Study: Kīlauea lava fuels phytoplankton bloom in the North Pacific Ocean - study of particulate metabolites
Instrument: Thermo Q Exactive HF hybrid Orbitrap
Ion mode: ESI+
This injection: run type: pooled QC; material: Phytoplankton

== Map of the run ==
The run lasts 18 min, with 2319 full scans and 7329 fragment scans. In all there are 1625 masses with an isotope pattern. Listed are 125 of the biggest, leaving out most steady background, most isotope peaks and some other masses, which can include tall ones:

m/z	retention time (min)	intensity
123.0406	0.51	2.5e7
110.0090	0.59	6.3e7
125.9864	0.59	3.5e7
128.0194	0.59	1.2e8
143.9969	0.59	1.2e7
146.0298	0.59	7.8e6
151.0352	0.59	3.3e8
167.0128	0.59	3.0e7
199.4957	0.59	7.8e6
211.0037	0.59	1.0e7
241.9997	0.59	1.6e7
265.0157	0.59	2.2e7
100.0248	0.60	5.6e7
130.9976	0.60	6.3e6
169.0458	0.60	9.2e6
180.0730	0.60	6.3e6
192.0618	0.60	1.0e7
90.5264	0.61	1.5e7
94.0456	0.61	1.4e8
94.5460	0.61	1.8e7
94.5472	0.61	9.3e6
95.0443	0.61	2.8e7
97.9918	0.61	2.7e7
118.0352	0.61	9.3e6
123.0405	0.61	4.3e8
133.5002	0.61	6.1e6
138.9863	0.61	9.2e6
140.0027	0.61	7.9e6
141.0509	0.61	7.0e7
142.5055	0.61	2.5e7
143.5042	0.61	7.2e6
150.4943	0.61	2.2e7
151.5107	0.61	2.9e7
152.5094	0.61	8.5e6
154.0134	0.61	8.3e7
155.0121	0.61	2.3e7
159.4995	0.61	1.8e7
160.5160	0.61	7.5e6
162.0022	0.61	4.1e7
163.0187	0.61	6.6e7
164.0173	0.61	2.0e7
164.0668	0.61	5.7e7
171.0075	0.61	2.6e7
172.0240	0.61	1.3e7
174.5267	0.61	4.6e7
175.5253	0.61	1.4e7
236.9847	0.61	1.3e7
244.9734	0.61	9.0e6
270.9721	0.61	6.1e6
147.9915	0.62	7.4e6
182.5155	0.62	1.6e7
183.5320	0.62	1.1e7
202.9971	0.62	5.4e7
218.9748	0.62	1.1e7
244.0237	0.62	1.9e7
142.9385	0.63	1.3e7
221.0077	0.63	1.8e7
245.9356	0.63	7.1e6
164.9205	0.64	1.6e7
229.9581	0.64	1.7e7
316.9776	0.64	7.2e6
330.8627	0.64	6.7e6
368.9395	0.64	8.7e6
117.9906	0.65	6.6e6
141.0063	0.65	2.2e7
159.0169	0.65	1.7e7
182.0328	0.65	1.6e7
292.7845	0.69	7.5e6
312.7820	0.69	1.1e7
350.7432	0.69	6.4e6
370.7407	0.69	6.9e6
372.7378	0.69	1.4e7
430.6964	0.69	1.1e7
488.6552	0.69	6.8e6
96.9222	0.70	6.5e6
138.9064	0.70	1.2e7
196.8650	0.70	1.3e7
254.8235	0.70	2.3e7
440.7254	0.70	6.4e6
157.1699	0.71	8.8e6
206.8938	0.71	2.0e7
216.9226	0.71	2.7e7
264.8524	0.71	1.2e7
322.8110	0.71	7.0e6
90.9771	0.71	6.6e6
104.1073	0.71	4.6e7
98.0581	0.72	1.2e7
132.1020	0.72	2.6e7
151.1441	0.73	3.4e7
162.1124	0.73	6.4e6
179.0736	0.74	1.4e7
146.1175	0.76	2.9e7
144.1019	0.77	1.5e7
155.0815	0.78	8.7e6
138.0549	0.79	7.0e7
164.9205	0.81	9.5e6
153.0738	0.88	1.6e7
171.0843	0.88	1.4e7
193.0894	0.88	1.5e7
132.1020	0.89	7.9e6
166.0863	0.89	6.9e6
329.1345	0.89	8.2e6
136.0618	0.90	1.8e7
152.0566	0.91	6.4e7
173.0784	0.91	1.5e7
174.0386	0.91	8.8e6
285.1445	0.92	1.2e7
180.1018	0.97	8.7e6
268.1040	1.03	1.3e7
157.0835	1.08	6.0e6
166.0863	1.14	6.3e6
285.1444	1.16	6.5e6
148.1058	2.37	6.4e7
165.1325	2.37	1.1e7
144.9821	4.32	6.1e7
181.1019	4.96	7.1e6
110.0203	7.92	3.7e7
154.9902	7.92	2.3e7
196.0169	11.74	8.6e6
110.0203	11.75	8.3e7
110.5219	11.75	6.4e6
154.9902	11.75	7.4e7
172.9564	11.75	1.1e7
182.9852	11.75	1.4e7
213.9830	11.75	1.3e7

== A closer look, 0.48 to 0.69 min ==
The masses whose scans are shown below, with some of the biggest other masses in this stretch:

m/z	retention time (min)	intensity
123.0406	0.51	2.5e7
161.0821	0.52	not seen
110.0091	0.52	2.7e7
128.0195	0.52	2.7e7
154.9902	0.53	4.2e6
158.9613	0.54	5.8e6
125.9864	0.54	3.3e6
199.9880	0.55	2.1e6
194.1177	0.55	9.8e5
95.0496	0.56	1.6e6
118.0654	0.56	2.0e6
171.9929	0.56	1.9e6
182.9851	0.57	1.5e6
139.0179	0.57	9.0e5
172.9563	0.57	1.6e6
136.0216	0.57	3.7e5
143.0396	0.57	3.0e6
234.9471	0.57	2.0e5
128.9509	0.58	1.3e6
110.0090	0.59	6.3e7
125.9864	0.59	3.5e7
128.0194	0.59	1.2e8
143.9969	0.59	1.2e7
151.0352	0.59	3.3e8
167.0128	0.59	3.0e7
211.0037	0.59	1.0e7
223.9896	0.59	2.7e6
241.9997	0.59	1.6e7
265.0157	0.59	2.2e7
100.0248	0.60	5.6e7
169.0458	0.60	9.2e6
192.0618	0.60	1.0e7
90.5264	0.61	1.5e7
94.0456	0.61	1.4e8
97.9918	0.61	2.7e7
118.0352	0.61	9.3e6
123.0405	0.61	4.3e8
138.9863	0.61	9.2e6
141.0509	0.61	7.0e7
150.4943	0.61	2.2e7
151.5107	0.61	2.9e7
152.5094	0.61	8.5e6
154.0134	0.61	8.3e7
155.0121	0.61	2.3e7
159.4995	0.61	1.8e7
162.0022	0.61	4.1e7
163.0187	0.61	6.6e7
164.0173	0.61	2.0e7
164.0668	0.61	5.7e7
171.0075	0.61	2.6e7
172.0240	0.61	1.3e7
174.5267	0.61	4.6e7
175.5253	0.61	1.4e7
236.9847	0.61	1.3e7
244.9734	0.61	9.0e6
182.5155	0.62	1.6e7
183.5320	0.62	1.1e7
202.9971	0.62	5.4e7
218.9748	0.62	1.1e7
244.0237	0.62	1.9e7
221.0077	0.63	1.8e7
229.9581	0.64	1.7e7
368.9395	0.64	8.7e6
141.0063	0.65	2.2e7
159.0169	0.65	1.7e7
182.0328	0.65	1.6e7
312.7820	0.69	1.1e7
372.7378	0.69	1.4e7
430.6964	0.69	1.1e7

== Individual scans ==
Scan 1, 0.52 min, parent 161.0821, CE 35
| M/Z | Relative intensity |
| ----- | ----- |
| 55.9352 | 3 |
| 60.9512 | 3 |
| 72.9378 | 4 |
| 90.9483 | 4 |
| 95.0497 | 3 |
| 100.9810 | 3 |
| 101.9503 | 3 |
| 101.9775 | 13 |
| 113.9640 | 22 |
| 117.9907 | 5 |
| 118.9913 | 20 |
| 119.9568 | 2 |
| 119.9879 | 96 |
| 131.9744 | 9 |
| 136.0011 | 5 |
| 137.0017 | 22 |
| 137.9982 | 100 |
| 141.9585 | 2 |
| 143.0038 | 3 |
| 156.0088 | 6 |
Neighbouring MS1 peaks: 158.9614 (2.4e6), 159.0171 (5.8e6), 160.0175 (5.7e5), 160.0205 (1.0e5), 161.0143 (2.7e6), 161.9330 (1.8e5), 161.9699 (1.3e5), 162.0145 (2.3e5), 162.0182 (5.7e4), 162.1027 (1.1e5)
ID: Ion formula C8H9N4+; adduct and structure open. Another ion of the same compound would help confirm this. Some main peaks are unassigned, so the spectrum may be mixed.

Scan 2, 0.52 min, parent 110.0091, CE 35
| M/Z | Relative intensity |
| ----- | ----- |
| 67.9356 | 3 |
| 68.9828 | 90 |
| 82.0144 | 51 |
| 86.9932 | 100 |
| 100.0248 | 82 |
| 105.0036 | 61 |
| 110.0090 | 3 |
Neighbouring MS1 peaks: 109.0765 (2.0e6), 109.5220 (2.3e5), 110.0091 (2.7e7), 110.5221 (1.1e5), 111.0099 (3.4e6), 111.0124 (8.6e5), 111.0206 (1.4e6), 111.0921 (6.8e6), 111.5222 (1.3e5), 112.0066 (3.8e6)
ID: Reads as magnesium adduct ion (MgC3H4NO2+).

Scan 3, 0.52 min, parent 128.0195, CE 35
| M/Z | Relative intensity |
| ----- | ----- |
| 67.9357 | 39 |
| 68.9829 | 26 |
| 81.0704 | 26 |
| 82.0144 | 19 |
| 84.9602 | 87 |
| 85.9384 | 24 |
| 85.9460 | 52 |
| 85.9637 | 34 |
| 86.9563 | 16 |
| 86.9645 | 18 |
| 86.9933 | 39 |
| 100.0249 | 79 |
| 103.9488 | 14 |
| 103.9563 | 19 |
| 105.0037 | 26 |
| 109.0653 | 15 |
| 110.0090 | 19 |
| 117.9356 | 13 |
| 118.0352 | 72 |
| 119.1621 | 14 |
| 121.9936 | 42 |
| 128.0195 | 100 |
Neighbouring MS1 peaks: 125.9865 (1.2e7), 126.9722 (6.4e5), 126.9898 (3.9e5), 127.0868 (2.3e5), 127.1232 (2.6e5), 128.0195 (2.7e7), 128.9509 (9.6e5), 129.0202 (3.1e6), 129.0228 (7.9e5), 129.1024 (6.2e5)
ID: Neutral losses: H2O to 110.0090, CO to 100.0249, CH2O2 to 82.0144. Formula: undetermined. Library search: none.

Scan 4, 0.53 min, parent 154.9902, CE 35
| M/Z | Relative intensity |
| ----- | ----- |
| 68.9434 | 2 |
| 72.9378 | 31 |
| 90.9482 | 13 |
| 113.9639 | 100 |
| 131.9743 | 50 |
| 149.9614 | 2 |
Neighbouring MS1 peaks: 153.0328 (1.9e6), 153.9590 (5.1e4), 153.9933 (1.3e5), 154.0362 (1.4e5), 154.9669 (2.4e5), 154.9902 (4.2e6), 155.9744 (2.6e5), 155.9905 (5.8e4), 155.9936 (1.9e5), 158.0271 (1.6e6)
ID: Reads as inorganic or metal-containing ion.

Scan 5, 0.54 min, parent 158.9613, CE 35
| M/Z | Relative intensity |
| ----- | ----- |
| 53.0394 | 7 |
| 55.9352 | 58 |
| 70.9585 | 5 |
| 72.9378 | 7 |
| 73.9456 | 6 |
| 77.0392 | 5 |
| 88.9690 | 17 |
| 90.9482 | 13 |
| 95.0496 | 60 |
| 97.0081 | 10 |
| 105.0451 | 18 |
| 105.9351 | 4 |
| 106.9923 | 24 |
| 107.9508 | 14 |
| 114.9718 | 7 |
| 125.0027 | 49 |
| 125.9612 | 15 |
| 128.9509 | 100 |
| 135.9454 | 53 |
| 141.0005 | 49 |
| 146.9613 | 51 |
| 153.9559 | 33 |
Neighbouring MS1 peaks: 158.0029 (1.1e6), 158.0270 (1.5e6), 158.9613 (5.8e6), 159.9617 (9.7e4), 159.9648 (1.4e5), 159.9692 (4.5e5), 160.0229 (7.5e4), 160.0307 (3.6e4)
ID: Reads as salt cluster ion.

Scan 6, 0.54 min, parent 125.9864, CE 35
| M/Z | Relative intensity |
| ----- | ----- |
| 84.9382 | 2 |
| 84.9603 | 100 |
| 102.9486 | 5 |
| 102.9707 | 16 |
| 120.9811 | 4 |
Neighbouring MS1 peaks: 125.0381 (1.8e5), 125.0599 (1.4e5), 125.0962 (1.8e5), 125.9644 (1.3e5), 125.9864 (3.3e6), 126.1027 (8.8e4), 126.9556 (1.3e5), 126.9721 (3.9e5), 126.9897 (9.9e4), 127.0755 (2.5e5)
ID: Reads as calcium adduct ion (CaC3H4NO2+).

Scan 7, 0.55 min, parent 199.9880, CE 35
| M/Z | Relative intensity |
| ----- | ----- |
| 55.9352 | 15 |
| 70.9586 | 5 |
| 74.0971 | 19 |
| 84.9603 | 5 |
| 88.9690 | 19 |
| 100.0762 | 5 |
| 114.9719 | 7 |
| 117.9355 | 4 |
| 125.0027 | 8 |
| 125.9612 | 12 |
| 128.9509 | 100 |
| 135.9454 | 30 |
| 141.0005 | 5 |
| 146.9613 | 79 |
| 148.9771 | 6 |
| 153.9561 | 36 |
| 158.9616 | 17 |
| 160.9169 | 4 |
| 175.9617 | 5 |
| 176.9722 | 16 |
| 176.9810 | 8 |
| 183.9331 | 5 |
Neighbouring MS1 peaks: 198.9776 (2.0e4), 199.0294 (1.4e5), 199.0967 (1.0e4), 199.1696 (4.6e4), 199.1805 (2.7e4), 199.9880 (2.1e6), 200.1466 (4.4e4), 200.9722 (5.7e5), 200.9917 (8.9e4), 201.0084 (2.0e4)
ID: Reads as inorganic or metal-containing ion.

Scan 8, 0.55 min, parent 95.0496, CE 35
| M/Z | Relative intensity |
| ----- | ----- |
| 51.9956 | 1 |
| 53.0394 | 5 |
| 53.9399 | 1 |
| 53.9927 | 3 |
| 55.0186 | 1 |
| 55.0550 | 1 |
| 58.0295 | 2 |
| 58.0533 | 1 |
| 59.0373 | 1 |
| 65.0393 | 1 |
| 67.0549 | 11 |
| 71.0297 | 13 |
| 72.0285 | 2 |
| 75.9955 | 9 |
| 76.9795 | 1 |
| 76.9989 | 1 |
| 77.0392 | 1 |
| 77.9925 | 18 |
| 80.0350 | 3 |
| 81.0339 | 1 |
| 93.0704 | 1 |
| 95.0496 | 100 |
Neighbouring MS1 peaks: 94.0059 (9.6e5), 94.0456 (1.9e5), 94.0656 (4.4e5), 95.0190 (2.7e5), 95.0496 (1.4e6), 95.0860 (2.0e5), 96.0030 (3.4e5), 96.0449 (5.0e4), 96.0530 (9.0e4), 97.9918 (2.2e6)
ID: Ion formula C6H7O+; adduct and structure open. May be an in-source fragment.

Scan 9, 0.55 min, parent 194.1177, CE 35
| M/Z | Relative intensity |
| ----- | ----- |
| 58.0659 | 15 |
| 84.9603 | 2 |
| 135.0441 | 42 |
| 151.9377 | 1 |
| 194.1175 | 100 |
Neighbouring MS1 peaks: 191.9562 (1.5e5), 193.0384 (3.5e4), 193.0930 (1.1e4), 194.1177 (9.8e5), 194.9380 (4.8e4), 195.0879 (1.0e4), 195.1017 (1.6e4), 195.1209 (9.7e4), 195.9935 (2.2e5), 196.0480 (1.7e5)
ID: [M]+ of C11H16NO2; best candidate, uncertain: (4-carboxyphenyl)methyl-trimethylazanium, C[N+](C)(C)Cc1ccc(C(=O)O)cc1.
Peak assignments:
- 58.0659 C3H8N+
- 135.0441 C8H7O2+
- 194.1175 C11H16NO2+ (precursor)
Chance of each structure for C11H16NO2 [M]+:
- (4-carboxyphenyl)methyl-trimethylazanium, C[N+](C)(C)Cc1ccc(C(=O)O)cc1 (0.58)
- (3-carboxyphenyl)methyl-trimethylazanium, C[N+](C)(C)Cc1cccc(C(=O)O)c1 (0.06)
- none of these (0.36)

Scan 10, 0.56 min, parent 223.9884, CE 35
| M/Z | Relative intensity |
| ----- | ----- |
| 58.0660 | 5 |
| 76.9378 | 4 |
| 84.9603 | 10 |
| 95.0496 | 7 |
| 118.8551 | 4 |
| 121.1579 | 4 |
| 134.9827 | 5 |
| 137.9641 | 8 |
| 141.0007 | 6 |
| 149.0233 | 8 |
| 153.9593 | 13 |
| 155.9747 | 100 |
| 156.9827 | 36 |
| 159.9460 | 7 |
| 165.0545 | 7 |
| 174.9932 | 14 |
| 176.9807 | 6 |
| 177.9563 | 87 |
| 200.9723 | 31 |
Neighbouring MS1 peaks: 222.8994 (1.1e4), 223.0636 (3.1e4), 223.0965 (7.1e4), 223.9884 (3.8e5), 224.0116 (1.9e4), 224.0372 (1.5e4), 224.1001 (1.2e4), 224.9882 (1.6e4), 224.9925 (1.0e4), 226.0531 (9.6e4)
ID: Reads as inorganic or metal-containing ion.

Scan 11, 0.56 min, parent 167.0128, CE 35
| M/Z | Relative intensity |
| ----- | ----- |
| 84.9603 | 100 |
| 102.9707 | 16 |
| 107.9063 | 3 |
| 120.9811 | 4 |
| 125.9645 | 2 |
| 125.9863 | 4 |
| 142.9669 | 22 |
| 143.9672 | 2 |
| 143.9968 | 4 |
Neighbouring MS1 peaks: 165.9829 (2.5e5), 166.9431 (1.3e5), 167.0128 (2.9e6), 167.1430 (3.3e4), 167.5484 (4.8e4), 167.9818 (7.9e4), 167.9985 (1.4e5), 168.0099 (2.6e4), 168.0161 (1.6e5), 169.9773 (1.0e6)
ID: Reads as inorganic or metal-containing ion.

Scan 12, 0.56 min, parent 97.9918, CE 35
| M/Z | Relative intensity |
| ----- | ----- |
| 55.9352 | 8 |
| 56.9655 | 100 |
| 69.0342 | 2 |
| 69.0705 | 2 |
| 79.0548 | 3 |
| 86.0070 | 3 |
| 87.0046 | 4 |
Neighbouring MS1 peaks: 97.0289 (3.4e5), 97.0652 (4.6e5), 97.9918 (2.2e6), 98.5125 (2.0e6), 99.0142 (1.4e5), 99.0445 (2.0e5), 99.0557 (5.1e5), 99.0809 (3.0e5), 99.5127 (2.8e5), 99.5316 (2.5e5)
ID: Reads as inorganic or metal-containing ion. The spectrum may be mixed.

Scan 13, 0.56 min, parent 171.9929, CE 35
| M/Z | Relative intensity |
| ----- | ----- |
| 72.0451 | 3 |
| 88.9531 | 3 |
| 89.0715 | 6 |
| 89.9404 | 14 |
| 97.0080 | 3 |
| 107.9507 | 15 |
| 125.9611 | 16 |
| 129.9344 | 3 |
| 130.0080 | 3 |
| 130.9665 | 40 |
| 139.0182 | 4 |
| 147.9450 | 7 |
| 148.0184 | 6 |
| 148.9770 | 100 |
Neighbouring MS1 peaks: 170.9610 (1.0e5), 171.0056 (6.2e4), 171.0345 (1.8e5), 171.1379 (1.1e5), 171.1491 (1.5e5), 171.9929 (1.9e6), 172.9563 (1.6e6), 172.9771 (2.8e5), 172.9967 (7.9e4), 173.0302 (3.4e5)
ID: Reads as inorganic or metal-containing ion.

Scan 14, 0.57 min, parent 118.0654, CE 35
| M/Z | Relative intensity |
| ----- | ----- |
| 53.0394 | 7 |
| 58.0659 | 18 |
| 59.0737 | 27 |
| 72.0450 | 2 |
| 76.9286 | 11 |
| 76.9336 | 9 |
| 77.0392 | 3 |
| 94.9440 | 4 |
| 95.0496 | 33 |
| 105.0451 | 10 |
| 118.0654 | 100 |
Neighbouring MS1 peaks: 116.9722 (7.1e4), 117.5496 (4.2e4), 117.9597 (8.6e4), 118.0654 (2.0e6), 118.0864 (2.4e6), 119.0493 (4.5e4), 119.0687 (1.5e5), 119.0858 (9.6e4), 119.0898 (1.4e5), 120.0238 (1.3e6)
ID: Ion formula C8H8N+; adduct and structure open. The spectrum may be mixed.

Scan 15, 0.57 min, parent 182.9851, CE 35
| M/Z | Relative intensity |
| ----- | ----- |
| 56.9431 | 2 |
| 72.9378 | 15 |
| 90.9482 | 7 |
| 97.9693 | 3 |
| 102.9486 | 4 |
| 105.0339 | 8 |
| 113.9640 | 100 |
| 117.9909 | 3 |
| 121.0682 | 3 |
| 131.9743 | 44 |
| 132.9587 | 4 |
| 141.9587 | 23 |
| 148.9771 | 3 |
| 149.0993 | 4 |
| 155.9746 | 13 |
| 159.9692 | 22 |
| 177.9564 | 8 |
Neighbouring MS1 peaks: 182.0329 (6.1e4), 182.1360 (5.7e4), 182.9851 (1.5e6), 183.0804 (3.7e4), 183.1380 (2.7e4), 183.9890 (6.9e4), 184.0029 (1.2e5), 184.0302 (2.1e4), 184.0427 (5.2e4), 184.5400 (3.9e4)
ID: Reads as inorganic or metal-containing ion.

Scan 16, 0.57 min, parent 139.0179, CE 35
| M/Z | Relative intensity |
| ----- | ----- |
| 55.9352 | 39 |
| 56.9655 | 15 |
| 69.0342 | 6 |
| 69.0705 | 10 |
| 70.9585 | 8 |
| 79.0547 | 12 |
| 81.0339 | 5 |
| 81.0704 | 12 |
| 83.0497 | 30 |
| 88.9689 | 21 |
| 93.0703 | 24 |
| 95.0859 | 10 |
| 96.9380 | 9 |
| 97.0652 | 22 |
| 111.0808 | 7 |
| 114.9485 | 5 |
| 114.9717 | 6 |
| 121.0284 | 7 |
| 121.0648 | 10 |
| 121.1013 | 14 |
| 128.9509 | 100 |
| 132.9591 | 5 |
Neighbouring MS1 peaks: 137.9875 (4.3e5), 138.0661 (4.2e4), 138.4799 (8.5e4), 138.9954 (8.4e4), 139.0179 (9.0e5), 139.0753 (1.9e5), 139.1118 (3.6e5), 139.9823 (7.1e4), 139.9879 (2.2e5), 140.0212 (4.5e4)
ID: Formula: undetermined. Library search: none.

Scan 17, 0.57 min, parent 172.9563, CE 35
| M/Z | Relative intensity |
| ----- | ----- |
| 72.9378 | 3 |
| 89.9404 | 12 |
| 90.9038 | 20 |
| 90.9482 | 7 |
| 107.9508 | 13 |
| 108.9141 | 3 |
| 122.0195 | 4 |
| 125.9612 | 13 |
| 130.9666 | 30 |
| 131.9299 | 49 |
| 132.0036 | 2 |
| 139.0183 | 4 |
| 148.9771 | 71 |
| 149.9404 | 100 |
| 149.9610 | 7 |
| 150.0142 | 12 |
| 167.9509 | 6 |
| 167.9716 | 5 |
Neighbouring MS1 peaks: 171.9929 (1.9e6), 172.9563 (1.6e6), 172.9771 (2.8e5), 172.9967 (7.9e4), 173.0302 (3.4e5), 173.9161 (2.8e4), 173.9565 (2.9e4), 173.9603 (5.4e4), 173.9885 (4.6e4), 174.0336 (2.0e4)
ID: Reads as inorganic or metal-containing ion.

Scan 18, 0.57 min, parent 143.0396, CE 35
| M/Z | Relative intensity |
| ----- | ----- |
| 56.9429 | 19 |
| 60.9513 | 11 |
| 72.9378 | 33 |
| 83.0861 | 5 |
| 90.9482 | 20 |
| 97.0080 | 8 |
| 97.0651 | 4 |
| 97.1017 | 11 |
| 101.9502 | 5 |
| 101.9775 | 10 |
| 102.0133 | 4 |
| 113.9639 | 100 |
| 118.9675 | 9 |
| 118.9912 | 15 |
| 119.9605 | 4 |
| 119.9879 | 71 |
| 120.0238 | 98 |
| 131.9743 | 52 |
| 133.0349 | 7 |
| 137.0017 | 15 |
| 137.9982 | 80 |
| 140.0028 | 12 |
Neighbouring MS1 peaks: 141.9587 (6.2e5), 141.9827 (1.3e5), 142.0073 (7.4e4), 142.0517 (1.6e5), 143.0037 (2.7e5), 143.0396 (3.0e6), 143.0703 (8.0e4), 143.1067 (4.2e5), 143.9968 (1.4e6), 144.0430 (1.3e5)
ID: Formula: undetermined. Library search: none.

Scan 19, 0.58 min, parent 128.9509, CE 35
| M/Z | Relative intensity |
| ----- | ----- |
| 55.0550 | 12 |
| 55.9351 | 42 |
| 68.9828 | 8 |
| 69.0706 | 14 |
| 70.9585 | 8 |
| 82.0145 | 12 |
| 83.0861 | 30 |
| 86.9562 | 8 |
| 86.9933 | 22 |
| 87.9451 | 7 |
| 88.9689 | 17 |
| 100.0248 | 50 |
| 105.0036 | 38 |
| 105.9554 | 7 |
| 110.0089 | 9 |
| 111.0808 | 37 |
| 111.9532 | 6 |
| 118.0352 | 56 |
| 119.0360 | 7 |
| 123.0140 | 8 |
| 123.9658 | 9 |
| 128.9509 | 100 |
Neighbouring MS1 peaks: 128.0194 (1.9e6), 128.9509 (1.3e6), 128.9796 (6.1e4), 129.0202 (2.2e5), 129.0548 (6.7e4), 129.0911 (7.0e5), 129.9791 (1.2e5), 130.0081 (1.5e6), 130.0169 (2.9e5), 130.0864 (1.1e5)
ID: Reads as iron adduct ion (FeC2H3NO2+). A better scan would help confirm this.

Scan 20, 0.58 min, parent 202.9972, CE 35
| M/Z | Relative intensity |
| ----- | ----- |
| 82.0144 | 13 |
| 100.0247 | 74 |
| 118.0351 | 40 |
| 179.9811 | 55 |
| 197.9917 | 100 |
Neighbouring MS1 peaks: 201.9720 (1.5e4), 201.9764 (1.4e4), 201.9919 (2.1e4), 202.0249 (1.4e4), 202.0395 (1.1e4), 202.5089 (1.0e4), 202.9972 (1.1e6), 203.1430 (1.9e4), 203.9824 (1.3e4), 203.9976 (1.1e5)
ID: Reads as magnesium adduct ion (MgC4H7N2O4S+).

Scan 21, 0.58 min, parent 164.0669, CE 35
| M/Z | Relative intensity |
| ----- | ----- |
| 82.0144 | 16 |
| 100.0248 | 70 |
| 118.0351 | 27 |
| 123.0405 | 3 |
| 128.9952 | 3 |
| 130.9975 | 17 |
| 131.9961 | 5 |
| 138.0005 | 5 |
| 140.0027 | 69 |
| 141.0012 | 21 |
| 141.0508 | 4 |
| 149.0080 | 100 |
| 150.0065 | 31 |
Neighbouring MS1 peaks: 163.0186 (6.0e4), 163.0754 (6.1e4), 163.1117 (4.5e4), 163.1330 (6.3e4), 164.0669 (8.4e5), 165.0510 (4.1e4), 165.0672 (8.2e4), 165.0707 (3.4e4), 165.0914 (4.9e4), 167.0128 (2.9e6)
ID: Reads as magnesium adduct ion (MgC6H10N3O+).

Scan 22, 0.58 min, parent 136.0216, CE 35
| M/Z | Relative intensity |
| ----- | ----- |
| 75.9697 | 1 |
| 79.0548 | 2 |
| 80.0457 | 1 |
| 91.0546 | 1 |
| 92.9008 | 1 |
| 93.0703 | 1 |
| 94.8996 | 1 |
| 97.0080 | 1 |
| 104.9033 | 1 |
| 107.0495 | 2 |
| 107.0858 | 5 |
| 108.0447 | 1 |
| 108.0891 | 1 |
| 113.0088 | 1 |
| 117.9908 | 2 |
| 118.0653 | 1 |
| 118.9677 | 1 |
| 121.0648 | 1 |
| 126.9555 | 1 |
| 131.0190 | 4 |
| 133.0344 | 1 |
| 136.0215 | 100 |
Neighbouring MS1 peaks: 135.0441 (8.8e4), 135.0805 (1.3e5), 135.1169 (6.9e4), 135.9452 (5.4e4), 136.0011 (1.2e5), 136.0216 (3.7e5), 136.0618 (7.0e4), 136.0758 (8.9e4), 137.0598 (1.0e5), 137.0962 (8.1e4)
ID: Ion formula probably C7H6NS+. This spectrum alone may not be enough to confirm it. The spectrum may be mixed.

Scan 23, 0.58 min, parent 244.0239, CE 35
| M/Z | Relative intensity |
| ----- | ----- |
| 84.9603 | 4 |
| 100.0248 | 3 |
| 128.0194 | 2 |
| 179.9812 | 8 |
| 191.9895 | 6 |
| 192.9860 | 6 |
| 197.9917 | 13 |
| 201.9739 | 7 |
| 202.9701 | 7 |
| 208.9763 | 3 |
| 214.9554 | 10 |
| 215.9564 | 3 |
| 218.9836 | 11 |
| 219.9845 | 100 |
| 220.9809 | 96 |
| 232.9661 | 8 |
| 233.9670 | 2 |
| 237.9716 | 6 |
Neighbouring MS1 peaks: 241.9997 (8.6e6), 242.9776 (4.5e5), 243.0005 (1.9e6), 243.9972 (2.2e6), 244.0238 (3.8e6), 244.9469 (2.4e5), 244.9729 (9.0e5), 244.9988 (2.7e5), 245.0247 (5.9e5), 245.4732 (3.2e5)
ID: Reads as inorganic or metal-containing ion.

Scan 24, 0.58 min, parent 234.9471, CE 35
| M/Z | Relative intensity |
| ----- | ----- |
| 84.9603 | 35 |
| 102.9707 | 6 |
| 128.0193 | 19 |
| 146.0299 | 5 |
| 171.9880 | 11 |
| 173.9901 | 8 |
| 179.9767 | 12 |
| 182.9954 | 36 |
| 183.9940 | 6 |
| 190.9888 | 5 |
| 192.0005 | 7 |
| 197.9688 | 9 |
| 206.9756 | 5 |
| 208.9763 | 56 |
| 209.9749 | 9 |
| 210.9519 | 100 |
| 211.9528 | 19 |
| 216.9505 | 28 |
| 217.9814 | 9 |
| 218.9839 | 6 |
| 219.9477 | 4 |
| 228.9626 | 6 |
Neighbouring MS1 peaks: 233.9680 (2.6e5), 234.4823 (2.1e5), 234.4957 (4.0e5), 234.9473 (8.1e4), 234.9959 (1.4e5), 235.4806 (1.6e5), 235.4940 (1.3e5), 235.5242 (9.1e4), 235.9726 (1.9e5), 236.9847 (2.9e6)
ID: Reads as inorganic or metal-containing ion. The spectrum may be mixed.

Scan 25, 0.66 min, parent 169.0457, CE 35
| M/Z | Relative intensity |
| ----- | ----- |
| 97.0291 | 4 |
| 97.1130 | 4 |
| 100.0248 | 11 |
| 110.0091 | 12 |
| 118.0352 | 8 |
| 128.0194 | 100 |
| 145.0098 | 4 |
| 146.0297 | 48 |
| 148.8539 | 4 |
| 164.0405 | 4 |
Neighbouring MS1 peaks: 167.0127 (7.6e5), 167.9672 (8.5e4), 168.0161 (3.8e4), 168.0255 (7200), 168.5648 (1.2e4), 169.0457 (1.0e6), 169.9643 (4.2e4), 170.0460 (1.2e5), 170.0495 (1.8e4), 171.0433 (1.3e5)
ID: Reads as magnesium adduct ion (MgC5H9N2O3+).

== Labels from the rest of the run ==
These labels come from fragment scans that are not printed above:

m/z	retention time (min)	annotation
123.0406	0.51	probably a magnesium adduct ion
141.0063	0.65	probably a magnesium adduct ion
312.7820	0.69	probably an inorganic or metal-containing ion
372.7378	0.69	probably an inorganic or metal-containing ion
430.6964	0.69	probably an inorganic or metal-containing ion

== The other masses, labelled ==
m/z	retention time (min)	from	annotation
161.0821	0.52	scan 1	probably C8H9N4+ (the spectrum may be mixed) (not in the survey scan, so doubtful)
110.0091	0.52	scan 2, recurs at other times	probably a magnesium adduct ion (perhaps background, or a peak's tail)
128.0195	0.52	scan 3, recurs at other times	no label (perhaps background, or a peak's tail)
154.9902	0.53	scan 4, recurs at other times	probably an inorganic or metal-containing ion (perhaps background, or a peak's tail)
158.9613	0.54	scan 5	probably a salt cluster ion
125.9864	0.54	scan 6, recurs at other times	probably a calcium adduct ion (perhaps background, or a peak's tail)
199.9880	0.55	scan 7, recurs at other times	probably an inorganic or metal-containing ion (perhaps background, or a peak's tail)
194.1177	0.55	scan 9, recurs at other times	tentatively (4-carboxyphenyl)methyl-trimethylazanium, C11H16NO2 [M]+, usually a lab contaminant (perhaps background, or a peak's tail)
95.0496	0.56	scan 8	probably C6H7O+
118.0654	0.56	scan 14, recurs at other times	probably C8H8N+ (the spectrum may be mixed) (perhaps background, or a peak's tail)
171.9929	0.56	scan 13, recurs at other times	probably an inorganic or metal-containing ion (perhaps background, or a peak's tail)
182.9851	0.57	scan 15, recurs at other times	probably an inorganic or metal-containing ion (perhaps background, or a peak's tail)
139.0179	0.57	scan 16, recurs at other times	no label (perhaps background, or a peak's tail)
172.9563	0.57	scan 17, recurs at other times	probably an inorganic or metal-containing ion (perhaps background, or a peak's tail)
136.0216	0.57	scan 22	tentatively C7H6NS+ (the spectrum may be mixed)
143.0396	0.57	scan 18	no label
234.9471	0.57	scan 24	probably an inorganic or metal-containing ion
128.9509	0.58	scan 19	probably an iron adduct ion
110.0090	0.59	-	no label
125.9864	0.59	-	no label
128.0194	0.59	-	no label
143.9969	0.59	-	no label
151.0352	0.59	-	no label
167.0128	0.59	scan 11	probably an inorganic or metal-containing ion
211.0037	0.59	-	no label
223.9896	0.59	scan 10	probably an inorganic or metal-containing ion
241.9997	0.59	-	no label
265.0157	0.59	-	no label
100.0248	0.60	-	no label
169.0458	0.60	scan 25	probably a magnesium adduct ion
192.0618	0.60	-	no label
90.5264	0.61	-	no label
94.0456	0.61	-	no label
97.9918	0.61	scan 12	probably an inorganic or metal-containing ion
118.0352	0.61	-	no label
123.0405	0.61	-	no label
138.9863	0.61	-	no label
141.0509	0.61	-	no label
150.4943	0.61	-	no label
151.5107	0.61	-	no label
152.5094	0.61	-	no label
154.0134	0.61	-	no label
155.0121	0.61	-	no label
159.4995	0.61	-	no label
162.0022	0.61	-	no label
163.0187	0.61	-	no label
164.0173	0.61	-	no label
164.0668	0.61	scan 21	probably a magnesium adduct ion
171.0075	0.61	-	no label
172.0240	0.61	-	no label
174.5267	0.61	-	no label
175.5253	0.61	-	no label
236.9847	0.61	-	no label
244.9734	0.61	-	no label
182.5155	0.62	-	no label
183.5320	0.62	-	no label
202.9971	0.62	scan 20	probably a magnesium adduct ion
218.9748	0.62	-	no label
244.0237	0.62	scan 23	probably an inorganic or metal-containing ion
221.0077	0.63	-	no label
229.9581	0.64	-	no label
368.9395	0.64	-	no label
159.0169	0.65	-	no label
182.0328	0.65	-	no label